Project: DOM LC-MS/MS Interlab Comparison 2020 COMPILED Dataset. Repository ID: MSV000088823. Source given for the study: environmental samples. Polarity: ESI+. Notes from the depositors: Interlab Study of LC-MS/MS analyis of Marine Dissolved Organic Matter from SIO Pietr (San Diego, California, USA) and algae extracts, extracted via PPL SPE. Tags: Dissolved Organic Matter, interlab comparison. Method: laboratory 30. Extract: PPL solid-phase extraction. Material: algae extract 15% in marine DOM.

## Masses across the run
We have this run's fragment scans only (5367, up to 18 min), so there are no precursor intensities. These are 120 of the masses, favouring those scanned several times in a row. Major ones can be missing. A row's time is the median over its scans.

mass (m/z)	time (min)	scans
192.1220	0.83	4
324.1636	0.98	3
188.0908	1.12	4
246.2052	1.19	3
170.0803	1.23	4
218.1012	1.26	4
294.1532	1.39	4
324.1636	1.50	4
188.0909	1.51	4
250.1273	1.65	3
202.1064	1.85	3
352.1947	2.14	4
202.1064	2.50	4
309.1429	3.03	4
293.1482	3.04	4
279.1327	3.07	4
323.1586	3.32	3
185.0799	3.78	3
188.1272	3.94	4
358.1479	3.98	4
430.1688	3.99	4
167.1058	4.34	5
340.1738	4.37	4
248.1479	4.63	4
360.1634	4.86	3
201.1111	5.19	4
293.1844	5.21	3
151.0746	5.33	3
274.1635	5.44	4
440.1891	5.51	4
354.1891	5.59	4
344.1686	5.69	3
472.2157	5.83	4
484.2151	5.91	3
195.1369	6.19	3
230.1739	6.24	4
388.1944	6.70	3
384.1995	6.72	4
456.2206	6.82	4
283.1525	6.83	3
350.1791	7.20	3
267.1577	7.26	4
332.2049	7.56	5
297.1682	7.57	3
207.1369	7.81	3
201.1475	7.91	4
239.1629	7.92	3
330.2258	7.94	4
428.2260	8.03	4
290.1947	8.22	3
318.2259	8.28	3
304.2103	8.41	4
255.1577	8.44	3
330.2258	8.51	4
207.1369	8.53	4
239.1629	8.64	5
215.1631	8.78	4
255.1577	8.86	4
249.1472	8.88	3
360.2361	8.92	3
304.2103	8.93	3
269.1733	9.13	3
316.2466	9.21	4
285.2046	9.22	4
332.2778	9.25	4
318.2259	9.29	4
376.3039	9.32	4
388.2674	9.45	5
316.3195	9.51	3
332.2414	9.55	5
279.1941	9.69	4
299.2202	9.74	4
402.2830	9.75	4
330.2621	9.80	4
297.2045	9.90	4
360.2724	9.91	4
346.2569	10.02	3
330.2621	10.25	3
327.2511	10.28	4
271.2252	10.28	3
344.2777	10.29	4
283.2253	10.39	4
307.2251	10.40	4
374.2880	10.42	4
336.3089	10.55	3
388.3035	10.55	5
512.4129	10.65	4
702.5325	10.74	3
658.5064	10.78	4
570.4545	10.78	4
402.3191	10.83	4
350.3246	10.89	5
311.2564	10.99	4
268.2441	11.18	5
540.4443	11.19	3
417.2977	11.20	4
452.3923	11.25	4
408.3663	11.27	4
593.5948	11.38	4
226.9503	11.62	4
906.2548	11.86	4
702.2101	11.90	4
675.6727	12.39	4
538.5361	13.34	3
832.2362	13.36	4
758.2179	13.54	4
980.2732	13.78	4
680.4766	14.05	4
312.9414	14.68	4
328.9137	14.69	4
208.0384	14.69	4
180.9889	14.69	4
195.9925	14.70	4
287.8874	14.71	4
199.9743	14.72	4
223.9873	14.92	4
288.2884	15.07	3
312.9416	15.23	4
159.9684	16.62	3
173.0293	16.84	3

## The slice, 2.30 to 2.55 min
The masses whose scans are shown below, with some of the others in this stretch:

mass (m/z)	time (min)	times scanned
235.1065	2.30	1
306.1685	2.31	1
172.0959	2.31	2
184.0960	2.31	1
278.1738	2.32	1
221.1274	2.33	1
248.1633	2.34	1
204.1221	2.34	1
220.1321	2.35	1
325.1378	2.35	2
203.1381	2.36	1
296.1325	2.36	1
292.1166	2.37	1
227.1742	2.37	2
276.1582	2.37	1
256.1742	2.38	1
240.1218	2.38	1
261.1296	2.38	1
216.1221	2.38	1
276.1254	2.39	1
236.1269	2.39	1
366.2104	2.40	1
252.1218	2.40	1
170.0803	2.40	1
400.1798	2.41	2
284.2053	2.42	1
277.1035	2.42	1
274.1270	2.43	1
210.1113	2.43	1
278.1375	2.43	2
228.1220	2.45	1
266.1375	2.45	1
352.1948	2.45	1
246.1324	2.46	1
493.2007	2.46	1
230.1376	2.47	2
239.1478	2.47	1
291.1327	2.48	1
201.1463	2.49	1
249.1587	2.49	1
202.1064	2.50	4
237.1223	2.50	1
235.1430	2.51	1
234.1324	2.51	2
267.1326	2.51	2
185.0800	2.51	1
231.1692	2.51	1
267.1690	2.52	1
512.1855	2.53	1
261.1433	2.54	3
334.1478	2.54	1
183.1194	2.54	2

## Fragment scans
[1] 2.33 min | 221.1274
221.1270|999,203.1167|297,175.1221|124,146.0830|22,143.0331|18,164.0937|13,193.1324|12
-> Likely formula C12H16N2O2 ([M+H]+, ion C12H17N2O2+). Confidence 0.74.
Peak assignments: 175.1221 = C11H15N2+ (CH2O2 lost); 193.1324 = C11H17N2O+ (CO lost); 203.1167 = C12H15N2O+ (H2O lost); 221.1270 = C12H17N2O2+ (precursor)

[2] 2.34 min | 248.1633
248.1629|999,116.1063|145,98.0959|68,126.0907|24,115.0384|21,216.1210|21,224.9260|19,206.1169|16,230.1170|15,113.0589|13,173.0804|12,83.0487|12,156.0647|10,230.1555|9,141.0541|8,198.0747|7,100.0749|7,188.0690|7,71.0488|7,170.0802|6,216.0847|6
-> Likely formula C15H21NO2 ([M+H]+, ion C15H22NO2+). Confidence 0.77.
Peak assignments: 71.0488 = C4H7O+; 83.0487 = C5H7O+; 98.0959 = C6H12N+; 100.0749 = C5H10NO+; 113.0589 = C6H9O2+; 116.1063 = C6H14NO+; 126.0907 = C7H12NO+; 206.1169 = C12H16NO2+ (C3H6 lost); 248.1629 = C15H22NO2+ (precursor)
Chance of each structure for C15H21NO2 [M+H]+: Indenolol, CC(C)NCC(O)COc1cccc2c1C=CC2 0.12; other 0.88

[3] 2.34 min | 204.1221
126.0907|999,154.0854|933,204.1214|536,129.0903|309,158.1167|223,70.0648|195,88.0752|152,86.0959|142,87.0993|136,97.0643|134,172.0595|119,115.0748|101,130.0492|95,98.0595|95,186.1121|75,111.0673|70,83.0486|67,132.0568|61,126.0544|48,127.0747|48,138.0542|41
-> Composition C9H18NO4+; not identified further. Confidence 1.00.
Peak assignments: 70.0648 = C4H8N+; 83.0486 = C5H7O+; 86.0959 = C5H12N+; 88.0752 = C4H10NO+; 97.0643 = C6H9O+; 98.0595 = C5H8NO+; 115.0748 = C6H11O2+ (C3H7NO2 lost); 126.0544 = C6H8NO2+; 126.0907 = C7H12NO+ (C2H6O3 lost); 127.0747 = C7H11O2+ (C2H7NO2 lost); 129.0903 = C7H13O2+ (C2H5NO2 lost); 130.0492 = C5H8NO3+ (C4H10O lost); 138.0542 = C7H8NO2+; 154.0854 = C8H12NO2+; 158.1167 = C8H16NO2+ (CH2O2 lost); 186.1121 = C9H16NO3+ (H2O lost); 204.1214 = C9H18NO4+ (precursor)

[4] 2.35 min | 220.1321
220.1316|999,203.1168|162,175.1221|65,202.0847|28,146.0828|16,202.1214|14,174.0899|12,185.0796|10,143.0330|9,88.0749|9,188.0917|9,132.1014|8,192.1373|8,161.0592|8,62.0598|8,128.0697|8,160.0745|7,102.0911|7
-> Best ion formula, uncertain: C13H18NO2+. This scan alone may not settle the call.

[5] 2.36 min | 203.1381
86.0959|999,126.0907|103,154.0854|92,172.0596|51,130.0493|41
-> Likely formula C9H18N2O3 ([M+H]+, ion C9H19N2O3+). Confidence 0.84. Class: Carboxylic acids and derivatives.
Peak assignments: 86.0959 = C5H12N+; 126.0907 = C7H12NO+ (C2H7NO2 lost); 130.0493 = C5H8NO3+ (C4H11N lost); 154.0854 = C8H12NO2+

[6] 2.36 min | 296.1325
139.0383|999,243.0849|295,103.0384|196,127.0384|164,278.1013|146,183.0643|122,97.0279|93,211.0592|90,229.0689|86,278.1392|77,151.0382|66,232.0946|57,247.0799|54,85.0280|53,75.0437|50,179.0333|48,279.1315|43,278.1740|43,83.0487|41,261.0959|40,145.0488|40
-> Best ion formula, uncertain: C11H22NO8+. Confidence 0.56.
Peak assignments: 75.0437 = C3H7O2+; 83.0487 = C5H7O+; 85.0280 = C4H5O2+; 97.0279 = C5H5O2+; 103.0384 = C4H7O3+; 127.0384 = C6H7O3+; 139.0383 = C7H7O3+; 145.0488 = C6H9O4+; 151.0382 = C8H7O3+; 179.0333 = C9H7O4+; 183.0643 = C9H11O4+; 211.0592 = C10H11O5+; 229.0689 = C10H13O6+; 243.0849 = C11H15O6+ (2 H2O + NH3 lost); 247.0799 = C10H15O7+; 261.0959 = C11H17O7+ (H2O + NH3 lost)

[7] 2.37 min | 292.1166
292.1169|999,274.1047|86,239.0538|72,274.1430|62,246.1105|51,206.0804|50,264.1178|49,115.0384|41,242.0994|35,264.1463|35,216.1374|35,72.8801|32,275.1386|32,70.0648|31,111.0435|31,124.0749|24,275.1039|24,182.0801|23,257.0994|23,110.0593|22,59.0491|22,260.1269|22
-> Best ion formula, uncertain: C15H18NO5+.

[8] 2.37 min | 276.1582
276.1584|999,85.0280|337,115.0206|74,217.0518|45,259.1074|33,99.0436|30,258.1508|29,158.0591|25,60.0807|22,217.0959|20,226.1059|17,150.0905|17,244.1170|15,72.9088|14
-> Best ion formula, uncertain: C16H22NO3+. Confidence 0.81.
Peak assignments: 60.0807 = C3H10N+; 85.0280 = C4H5O2+; 99.0436 = C5H7O2+; 150.0905 = C9H12NO+; 158.0591 = C10H8NO+; 276.1584 = C16H22NO3+ (precursor)

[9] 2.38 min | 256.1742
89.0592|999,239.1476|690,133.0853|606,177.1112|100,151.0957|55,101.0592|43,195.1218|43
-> Best structure, with high confidence: pentaethylene glycol, OCCOCCOCCOCCOCCO (C10H22O6, [M+NH4]+). Confidence 0.91. Class: Organooxygen compounds.
Peak assignments: 89.0592 = C4H9O2+ (*CCOCCO); 101.0592 = C5H9O2+; 133.0853 = C6H13O3+ (*CCOCCOCCO); 151.0957 = C6H15O4+ (*OCCOCCOCCO); 177.1112 = C8H17O4+ (*CCOCCOCCOCCO); 195.1218 = C8H19O5+ (*OCCOCCOCCOCCO); 239.1476 = C10H23O6+ (NH3 lost)
Chance of each structure for C10H22O6 [M+NH4]+: pentaethylene glycol, OCCOCCOCCOCCOCCO 0.91; other 0.09

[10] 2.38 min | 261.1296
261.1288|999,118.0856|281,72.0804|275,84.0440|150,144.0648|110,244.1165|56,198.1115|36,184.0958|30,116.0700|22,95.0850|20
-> Comes out with scan 9, and together they fit one molecule, C10H22O6, as [M+NH4]+ there and [M+Na]+ here. So this ion is probably C10H22NaO6+.

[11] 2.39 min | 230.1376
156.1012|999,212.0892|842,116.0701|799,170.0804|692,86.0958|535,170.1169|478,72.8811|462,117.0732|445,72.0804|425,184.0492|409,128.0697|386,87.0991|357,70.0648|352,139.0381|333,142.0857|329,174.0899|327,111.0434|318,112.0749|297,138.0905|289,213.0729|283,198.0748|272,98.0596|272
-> Likely formula C11H19NO4 ([M+H]+, ion C11H20NO4+). Confidence 0.91.
Peak assignments: 70.0648 = C4H8N+; 72.0804 = C4H10N+; 86.0958 = C5H12N+; 98.0596 = C5H8NO+; 111.0434 = C6H7O2+; 112.0749 = C6H10NO+; 116.0701 = C5H10NO2+; 128.0697 = C6H10NO2+; 138.0905 = C8H12NO+ (C3H8O3 lost); 142.0857 = C7H12NO2+ (C4H8O2 lost); 156.1012 = C8H14NO2+ (C3H6O2 lost); 170.0804 = C8H12NO3+ (C3H8O lost); 170.1169 = C9H16NO2+ (C2H4O2 lost)

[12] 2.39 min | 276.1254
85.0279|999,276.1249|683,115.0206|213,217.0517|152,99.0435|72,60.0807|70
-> Best ion formula, uncertain: C12H22NO4S+. Confidence 0.88.
Peak assignments: 60.0807 = C3H10N+; 85.0279 = C4H5O2+; 99.0435 = C5H7O2+; 115.0206 = C5H7OS+; 217.0517 = C9H13O4S+ (C3H9N lost); 276.1249 = C12H22NO4S+ (precursor)

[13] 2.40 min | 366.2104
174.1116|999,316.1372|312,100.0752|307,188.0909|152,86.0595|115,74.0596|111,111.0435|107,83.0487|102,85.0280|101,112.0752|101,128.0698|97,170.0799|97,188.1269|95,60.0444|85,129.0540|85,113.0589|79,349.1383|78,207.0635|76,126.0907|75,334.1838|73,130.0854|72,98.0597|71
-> Likely formula C16H31NO8 ([M+H]+, ion C16H32NO8+). Confidence 0.72.
Peak assignments: 60.0444 = C2H6NO+; 74.0596 = C3H8NO+; 83.0487 = C5H7O+; 85.0280 = C4H5O2+; 86.0595 = C4H8NO+; 98.0597 = C5H8NO+; 100.0752 = C5H10NO+; 111.0435 = C6H7O2+; 112.0752 = C6H10NO+; 113.0589 = C6H9O2+; 126.0907 = C7H12NO+; 128.0698 = C6H10NO2+; 129.0540 = C6H9O3+; 130.0854 = C6H12NO2+; 170.0799 = C8H12NO3+; 174.1116 = C8H16NO3+; 188.0909 = C8H14NO4+; 188.1269 = C9H18NO3+; 334.1838 = C15H28NO7+ (CH4O lost)

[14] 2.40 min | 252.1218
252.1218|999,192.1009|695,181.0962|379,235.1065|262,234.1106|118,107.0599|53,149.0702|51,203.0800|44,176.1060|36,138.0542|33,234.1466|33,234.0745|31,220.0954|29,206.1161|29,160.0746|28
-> Composition C13H18NO4+; not identified further. Confidence 0.99.
Peak assignments: 138.0542 = C7H8NO2+; 160.0746 = C10H10NO+ (C3H8O3 lost); 176.1060 = C11H14NO+ (C2H4O3 lost); 192.1009 = C11H14NO2+ (C2H4O2 lost); 206.1161 = C12H16NO2+ (CH2O2 lost); 220.0954 = C12H14NO3+ (CH4O lost); 234.1106 = C13H16NO3+ (H2O lost); 252.1218 = C13H18NO4+ (precursor)

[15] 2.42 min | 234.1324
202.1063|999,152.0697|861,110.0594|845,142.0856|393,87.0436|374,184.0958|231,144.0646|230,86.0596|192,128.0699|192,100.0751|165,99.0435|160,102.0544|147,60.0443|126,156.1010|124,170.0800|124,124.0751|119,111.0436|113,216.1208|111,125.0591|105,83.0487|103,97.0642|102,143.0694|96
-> Likely formula C10H19NO5 ([M+H]+, ion C10H20NO5+). Confidence 0.93. Class: Organooxygen compounds.
Peak assignments: 60.0443 = C2H6NO+; 83.0487 = C5H7O+; 86.0596 = C4H8NO+; 87.0436 = C4H7O2+; 97.0642 = C6H9O+; 99.0435 = C5H7O2+; 100.0751 = C5H10NO+; 102.0544 = C4H8NO2+; 110.0594 = C6H8NO+; 111.0436 = C6H7O2+; 124.0751 = C7H10NO+; 125.0591 = C7H9O2+; 128.0699 = C6H10NO2+; 142.0856 = C7H12NO2+ (C3H8O3 lost); 143.0694 = C7H11O3+ (C3H9NO2 lost); 144.0646 = C6H10NO3+ (C4H10O2 lost); 152.0697 = C8H10NO2+; 156.1010 = C8H14NO2+ (C2H6O3 lost); 170.0800 = C8H12NO3+; 184.0958 = C9H14NO3+; 202.1063 = C9H16NO4+ (CH4O lost)

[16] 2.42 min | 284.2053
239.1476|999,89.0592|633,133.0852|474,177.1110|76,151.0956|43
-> [M+NH4]+ of C12H26O6; best candidate, uncertain: 3,6,9,12,15-Pentaoxaheptadecan-1-ol, CCOCCOCCOCCOCCOCCO. Confidence 0.55. Class: Organooxygen compounds.
Peak assignments: 89.0592 = C4H9O2+; 133.0852 = C6H13O3+; 151.0956 = C6H15O4+; 239.1476 = C10H23O6+ (C2H7N lost)
Chance of each structure for C12H26O6 [M+NH4]+: 3,6,9,12,15-Pentaoxaheptadecan-1-ol, CCOCCOCCOCCOCCOCCO 0.55; other 0.45

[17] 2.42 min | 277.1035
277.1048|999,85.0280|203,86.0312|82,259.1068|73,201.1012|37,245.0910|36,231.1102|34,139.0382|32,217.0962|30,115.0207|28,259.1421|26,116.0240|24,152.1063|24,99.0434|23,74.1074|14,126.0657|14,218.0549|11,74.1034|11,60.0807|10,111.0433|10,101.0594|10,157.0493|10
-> Elutes with scan 9, and the two masses fit one molecule, C10H22O6, as [M+NH4]+ there and [M+K]+ here. So this ion is probably C10H22KO6+.

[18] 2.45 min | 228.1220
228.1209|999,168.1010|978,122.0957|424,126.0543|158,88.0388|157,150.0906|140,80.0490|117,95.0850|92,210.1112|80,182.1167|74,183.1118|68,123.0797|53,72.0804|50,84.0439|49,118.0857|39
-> Composition C11H18NO4+; not identified further. Confidence 1.00.
Peak assignments: 72.0804 = C4H10N+; 80.0490 = C5H6N+; 84.0439 = C4H6NO+; 88.0388 = C3H6NO2+; 95.0850 = C7H11+; 118.0857 = C5H12NO2+; 122.0957 = C8H12N+; 123.0797 = C8H11O+; 126.0543 = C6H8NO2+; 150.0906 = C9H12NO+ (C2H6O3 lost); 168.1010 = C9H14NO2+ (C2H4O2 lost); 182.1167 = C10H16NO2+ (CH2O2 lost); 210.1112 = C11H16NO3+ (H2O lost); 228.1209 = C11H18NO4+ (precursor)

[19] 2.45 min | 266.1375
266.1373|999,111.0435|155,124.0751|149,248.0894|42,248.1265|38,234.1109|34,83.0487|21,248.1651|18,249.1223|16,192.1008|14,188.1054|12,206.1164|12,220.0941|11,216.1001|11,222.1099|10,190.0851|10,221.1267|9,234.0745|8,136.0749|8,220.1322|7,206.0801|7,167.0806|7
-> Composition C14H20NO4+; not identified further. Confidence 0.99.
Peak assignments: 83.0487 = C5H7O+; 111.0435 = C6H7O2+; 124.0751 = C7H10NO+; 136.0749 = C8H10NO+; 188.1054 = C12H14NO+ (C2H6O3 lost); 190.0851 = C11H12NO2+ (C3H8O2 lost); 192.1008 = C11H14NO2+ (C3H6O2 lost); 206.0801 = C11H12NO3+ (C3H8O lost); 206.1164 = C12H16NO2+ (C2H4O2 lost); 216.1001 = C13H14NO2+; 220.1322 = C13H18NO2+ (CH2O2 lost); 234.1109 = C13H16NO3+ (CH4O lost); 248.1265 = C14H18NO3+ (H2O lost); 266.1373 = C14H20NO4+ (precursor)

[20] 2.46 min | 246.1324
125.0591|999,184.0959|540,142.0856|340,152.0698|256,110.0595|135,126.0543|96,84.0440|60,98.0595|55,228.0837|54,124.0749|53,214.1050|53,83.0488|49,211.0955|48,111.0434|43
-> Composition C11H20NO5+; not identified further. Confidence 0.99.
Peak assignments: 83.0488 = C5H7O+; 84.0440 = C4H6NO+; 98.0595 = C5H8NO+; 110.0595 = C6H8NO+; 111.0434 = C6H7O2+; 124.0749 = C7H10NO+; 125.0591 = C7H9O2+; 126.0543 = C6H8NO2+; 142.0856 = C7H12NO2+; 152.0698 = C8H10NO2+; 184.0959 = C9H14NO3+ (C2H6O2 lost); 211.0955 = C11H15O4+ (H2O + NH3 lost)

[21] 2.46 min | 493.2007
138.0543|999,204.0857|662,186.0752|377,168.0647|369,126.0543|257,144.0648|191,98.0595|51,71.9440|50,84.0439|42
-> Likely formula C20H32N2O12 ([M+H]+, ion C20H33N2O12+). Confidence 0.93. Class: Organooxygen compounds.
Peak assignments: 84.0439 = C4H6NO+; 98.0595 = C5H8NO+; 126.0543 = C6H8NO2+; 138.0543 = C7H8NO2+; 144.0648 = C6H10NO3+; 168.0647 = C8H10NO3+; 186.0752 = C8H12NO4+; 204.0857 = C8H14NO5+

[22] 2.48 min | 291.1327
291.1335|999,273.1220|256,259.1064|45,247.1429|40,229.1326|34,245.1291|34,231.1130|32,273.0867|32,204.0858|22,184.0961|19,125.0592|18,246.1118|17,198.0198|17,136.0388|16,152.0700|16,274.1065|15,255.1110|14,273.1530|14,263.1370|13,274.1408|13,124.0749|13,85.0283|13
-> Composition C15H19N2O4+; not identified further. Confidence 0.99.
Peak assignments: 85.0283 = C4H5O2+; 124.0749 = C7H10NO+; 125.0592 = C7H9O2+; 136.0388 = C7H6NO2+; 152.0700 = C8H10NO2+; 184.0961 = C9H14NO3+; 229.1326 = C14H17N2O+ (CH2O3 lost); 246.1118 = C14H16NO3+ (CH3NO lost); 247.1429 = C14H19N2O2+ (CO2 lost); 255.1110 = C15H15N2O2+ (2 H2O lost); 259.1064 = C14H15N2O3+ (CH4O lost); 263.1370 = C14H19N2O3+ (CO lost); 273.1220 = C15H17N2O3+ (H2O lost); 274.1065 = C15H16NO4+ (NH3 lost); 291.1335 = C15H19N2O4+ (precursor)

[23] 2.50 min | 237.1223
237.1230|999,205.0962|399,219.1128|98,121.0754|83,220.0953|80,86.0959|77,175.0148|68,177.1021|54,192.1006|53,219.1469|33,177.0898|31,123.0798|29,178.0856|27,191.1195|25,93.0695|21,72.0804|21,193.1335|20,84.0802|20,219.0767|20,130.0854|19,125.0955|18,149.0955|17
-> Likely formula C12H16N2O3 ([M+H]+, ion C12H17N2O3+). Confidence 0.86.
Peak assignments: 72.0804 = C4H10N+; 84.0802 = C5H10N+; 86.0959 = C5H12N+; 93.0695 = C7H9+; 121.0754 = C7H9N2+; 123.0798 = C8H11O+; 125.0955 = C8H13O+; 130.0854 = C6H12NO2+; 149.0955 = C10H13O+ (C2H4N2O2 lost); 177.0898 = C11H13O2+ (CH4N2O lost); 177.1021 = C10H13N2O+ (C2H4O2 lost); 178.0856 = C10H12NO2+ (C2H5NO lost); 192.1006 = C11H14NO2+ (CH3NO lost); 205.0962 = C11H13N2O2+ (CH4O lost); 220.0953 = C12H14NO3+ (NH3 lost); 237.1230 = C12H17N2O3+ (precursor)

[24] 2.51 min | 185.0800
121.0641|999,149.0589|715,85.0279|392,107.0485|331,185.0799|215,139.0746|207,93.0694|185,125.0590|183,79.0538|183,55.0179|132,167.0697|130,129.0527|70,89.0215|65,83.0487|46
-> Composition C9H13O4+; not identified further. Confidence 1.00.
Peak assignments: 55.0179 = C3H3O+; 79.0538 = C6H7+; 83.0487 = C5H7O+; 85.0279 = C4H5O2+; 93.0694 = C7H9+ (C2H4O4 lost); 107.0485 = C7H7O+ (C2H6O3 lost); 121.0641 = C8H9O+ (CH2O2 + H2O lost); 125.0590 = C7H9O2+ (C2H4O2 lost); 139.0746 = C8H11O2+ (CH2O2 lost); 149.0589 = C9H9O2+ (2 H2O lost); 167.0697 = C9H11O3+ (H2O lost); 185.0799 = C9H13O4+ (precursor)

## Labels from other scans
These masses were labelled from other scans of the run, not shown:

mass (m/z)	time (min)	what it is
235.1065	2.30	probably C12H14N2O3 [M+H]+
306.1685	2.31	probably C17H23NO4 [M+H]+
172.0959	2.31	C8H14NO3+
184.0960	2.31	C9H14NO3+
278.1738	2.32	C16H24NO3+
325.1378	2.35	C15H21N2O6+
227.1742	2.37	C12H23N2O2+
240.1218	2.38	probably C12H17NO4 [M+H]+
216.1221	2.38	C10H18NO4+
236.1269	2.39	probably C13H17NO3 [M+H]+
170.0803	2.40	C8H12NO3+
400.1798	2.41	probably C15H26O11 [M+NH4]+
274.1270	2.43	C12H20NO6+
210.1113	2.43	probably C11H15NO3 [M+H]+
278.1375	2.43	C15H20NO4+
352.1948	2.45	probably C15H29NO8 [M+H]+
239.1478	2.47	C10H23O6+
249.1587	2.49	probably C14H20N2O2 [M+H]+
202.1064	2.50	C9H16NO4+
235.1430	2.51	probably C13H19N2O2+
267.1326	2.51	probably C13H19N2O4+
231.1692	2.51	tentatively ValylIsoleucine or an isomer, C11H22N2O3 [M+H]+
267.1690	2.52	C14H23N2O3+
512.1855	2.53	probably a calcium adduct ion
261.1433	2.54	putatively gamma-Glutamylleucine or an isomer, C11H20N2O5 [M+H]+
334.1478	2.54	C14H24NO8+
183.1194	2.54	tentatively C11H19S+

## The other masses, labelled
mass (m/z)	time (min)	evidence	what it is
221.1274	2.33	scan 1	probably C12H16N2O2 [M+H]+
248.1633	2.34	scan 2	probably C15H21NO2 [M+H]+
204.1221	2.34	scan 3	C9H18NO4+
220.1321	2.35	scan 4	tentatively C13H18NO2+
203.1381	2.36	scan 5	probably C9H18N2O3 [M+H]+
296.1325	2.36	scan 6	tentatively C11H22NO8+
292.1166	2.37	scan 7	tentatively C15H18NO5+
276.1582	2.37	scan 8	tentatively C16H22NO3+
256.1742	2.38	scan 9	pentaethylene glycol, C10H22O6 [M+NH4]+, usually a lab contaminant
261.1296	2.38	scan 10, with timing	probably [M+Na]+ of the molecule that gives 256.1742 (pentaethylene glycol), usually a lab contaminant
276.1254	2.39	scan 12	tentatively C12H22NO4S+
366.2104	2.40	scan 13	probably C16H31NO8 [M+H]+
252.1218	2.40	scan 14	C13H18NO4+
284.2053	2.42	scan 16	tentatively 3,6,9,12,15-Pentaoxaheptadecan-1-ol, C12H26O6 [M+NH4]+, usually a lab contaminant
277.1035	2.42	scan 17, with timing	probably [M+K]+ of the molecule that gives 256.1742 (pentaethylene glycol), usually a lab contaminant
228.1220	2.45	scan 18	C11H18NO4+
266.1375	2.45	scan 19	C14H20NO4+
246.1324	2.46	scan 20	C11H20NO5+
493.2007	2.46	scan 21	probably C20H32N2O12 [M+H]+
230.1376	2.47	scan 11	probably C11H19NO4 [M+H]+
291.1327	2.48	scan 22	C15H19N2O4+
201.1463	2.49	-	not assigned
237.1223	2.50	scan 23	probably C12H16N2O3 [M+H]+
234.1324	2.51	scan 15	probably C10H19NO5 [M+H]+
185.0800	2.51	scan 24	C9H13O4+

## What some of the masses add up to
- At 2.38 min, 3 masses probably come from one molecule, pentaethylene glycol (C10H22O6), usually a lab contaminant: 256.1742 [M+NH4]+, 261.1296 [M+Na]+ and 277.1035 [M+K]+.